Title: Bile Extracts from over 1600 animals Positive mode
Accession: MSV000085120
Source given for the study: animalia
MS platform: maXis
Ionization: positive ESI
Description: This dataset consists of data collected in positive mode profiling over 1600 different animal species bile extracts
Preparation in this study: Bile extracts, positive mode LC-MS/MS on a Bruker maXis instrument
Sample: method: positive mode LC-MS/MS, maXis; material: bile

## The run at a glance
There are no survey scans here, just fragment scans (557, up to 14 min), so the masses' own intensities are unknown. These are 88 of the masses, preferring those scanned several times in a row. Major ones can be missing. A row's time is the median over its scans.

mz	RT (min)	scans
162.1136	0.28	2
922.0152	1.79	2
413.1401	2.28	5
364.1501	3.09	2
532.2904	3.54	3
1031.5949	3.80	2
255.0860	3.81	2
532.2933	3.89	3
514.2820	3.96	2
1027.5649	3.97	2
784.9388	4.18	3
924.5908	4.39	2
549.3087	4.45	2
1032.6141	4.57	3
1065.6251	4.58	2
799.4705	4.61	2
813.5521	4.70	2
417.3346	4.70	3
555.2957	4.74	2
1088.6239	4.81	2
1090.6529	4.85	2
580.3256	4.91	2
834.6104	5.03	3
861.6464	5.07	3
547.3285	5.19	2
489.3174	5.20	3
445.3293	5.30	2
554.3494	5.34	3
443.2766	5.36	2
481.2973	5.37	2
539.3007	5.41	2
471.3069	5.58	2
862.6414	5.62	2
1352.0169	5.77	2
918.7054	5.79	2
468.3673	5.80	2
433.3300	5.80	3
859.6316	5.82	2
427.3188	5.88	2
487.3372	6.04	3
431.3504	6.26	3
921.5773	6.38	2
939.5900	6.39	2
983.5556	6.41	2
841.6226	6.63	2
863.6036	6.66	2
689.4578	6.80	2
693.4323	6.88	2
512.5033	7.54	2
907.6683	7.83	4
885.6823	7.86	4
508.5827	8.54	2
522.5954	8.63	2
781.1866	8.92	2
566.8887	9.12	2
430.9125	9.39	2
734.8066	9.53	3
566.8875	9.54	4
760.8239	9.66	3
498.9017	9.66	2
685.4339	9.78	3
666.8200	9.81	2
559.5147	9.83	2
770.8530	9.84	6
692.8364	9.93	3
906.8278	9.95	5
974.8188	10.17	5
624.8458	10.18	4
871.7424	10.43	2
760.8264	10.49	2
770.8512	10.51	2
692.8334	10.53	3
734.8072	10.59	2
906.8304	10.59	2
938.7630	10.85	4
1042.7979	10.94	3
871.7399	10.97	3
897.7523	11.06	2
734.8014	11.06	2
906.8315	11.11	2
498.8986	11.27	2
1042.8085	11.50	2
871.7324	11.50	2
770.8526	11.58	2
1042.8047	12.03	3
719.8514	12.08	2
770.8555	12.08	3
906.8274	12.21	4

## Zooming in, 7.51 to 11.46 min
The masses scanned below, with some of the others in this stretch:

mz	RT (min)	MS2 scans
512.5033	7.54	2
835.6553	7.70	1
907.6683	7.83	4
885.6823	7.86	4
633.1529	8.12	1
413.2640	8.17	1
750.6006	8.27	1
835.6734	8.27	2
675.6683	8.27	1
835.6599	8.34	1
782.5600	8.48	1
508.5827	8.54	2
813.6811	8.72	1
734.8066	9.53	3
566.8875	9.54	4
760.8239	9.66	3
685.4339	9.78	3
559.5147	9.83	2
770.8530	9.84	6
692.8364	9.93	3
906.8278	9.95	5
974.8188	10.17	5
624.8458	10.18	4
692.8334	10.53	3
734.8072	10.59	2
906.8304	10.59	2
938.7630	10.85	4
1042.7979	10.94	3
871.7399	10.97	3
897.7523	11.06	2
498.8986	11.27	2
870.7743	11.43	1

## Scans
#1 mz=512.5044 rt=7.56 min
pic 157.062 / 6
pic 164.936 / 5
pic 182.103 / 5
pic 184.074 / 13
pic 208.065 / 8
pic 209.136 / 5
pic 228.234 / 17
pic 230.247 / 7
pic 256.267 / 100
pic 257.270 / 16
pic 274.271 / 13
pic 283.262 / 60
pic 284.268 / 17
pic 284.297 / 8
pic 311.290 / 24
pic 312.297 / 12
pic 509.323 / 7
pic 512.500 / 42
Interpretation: The ion is C32H66NO3+. This scan alone may not settle the call. Estimated probability 0.95.
Peak assignments: 512.500 C32H66NO3+ precursor; 284.297 C18H38NO+; 283.262 C18H35O2+; 256.267 C16H34NO+; 230.247 C14H32NO+; 228.234 C14H30NO+

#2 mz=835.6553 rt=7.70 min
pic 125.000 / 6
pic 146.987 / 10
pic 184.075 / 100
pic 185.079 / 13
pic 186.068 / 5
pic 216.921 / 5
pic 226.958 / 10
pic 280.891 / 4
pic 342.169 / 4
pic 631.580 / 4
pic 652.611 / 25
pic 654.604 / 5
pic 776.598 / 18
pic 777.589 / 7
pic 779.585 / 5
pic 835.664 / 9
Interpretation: The ion is C47H93N2NaO6P+. Estimated probability 0.92. Likely class: Sphingolipids. This scan alone may not settle the call.
Peak assignments: 835.664 C47H93N2NaO6P+ precursor; 777.589 C43H83N2NaO6P+ (C4H10 lost); 776.598 C44H84NNaO6P+ (C3H9N lost); 146.987 C4H4O4P+

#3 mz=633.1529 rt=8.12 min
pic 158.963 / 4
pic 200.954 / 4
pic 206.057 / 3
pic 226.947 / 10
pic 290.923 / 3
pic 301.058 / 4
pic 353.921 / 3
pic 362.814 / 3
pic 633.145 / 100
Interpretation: Likely siloxane background ion. This scan alone may not settle the call. Estimated probability 0.90.

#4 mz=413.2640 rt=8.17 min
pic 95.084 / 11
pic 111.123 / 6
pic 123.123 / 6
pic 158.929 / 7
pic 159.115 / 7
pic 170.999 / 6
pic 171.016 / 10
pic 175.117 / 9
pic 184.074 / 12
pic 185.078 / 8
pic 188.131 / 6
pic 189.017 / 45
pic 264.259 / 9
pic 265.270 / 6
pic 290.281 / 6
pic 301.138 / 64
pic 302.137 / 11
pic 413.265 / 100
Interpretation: The ion is C24H38NaO4+.

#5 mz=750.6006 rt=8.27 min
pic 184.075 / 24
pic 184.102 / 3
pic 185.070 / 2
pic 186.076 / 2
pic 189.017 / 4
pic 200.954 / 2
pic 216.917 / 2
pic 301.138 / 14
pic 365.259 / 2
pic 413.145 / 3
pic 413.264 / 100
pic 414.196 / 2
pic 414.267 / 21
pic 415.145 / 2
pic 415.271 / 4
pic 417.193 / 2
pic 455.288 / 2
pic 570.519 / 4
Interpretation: Ranked ion formulas (unconfirmed): C41H85NO8P+ 0.42.

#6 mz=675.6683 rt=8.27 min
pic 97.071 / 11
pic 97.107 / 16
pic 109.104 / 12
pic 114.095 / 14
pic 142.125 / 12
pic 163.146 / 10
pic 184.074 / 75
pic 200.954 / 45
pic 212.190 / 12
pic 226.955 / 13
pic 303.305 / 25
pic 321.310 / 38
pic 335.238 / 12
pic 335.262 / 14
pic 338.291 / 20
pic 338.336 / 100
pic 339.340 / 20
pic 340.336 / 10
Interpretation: The ion at 338.336 would be the monomer if this is a proton-bound dimer. Fragments with one fitting formula: 142.125 C8H16NO+.

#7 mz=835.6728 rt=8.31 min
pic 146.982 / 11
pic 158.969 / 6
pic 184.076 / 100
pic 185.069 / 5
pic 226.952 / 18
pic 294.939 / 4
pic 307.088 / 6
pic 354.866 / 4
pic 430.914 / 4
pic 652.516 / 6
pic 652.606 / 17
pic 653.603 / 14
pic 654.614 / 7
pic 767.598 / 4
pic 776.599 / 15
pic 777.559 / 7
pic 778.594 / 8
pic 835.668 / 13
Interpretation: Tentative composition C49H92N2O6P+. Estimated probability 0.56.
Peak assignments: 835.668 C49H92N2O6P+ precursor; 776.599 C46H83NO6P+ (C3H9N lost); 652.606 C44H78NO2+; 652.516 C38H71NO5P+; 185.069 C4H14N2O4P+

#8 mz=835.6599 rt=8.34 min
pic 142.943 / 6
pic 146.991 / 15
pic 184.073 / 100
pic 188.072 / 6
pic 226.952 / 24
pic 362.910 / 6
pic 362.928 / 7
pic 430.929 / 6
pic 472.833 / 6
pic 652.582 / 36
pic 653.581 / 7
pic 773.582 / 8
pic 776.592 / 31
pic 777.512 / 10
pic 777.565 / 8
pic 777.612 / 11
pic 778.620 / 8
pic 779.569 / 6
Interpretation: The ion is C47H93N2NaO6P+. Estimated probability 0.92. Likely class: Sphingolipids. This scan alone may not settle the call.
Peak assignments: 778.620 C44H86NNaO6P+ (C3H7N lost); 777.612 C45H87NaO6P+ (C2H6N2 lost); 776.592 C44H84NNaO6P+ (C3H9N lost); 188.072 C11H10NO2+

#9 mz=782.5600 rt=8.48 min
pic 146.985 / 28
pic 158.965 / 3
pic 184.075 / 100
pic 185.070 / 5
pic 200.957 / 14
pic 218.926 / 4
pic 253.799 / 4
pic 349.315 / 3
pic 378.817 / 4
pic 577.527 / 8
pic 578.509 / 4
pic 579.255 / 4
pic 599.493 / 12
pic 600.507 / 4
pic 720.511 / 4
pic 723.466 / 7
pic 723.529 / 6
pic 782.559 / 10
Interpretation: Tentative composition C42H82NNaO8P+. This scan alone may not settle the call. Estimated probability 0.80.
Peak assignments: 200.957 C4H3NaO6P+; 146.985 C4H4O4P+

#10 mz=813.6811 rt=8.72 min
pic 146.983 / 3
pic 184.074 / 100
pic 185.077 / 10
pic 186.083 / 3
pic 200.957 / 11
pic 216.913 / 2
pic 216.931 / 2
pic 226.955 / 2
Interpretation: C47H94N2O6P+; most likely C47H93N2O6P as [M+H]+. No structure assigned. Estimated probability 0.94. Likely class: Sphingolipids.
Peak assignments: 184.074 C5H15NO4P+

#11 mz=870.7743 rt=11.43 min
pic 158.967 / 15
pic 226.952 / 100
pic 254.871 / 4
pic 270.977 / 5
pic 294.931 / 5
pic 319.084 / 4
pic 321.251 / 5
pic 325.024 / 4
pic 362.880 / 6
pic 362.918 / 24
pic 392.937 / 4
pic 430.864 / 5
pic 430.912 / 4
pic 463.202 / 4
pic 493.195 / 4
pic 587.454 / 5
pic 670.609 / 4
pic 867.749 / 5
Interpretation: Reads as salt cluster ion (C9H16O25P2Na9K2+). Estimated probability 0.59.

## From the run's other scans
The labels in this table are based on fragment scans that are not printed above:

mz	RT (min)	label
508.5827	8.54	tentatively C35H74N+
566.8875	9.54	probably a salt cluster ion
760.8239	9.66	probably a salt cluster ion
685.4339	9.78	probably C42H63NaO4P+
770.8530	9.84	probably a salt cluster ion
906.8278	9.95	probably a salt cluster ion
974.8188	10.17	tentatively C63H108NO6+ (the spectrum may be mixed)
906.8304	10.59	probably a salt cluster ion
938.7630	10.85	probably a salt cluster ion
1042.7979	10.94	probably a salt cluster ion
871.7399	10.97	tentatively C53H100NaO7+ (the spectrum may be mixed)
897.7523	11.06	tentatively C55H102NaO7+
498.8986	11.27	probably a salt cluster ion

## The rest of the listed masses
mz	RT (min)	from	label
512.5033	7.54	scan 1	probably C32H66NO3+
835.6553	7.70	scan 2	probably C47H93N2NaO6P+
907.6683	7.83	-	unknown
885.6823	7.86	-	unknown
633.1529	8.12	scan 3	probably a siloxane background ion
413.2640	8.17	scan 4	probably C24H38NaO4+
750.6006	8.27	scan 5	unknown
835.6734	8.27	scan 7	tentatively C49H92N2O6P+
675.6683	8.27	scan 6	unknown
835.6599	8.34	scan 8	probably C47H93N2NaO6P+
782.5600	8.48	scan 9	tentatively C42H82NNaO8P+
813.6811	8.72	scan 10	probably C47H93N2O6P [M+H]+
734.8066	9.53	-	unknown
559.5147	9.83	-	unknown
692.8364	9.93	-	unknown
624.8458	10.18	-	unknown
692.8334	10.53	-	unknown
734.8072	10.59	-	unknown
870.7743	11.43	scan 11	probably a salt cluster ion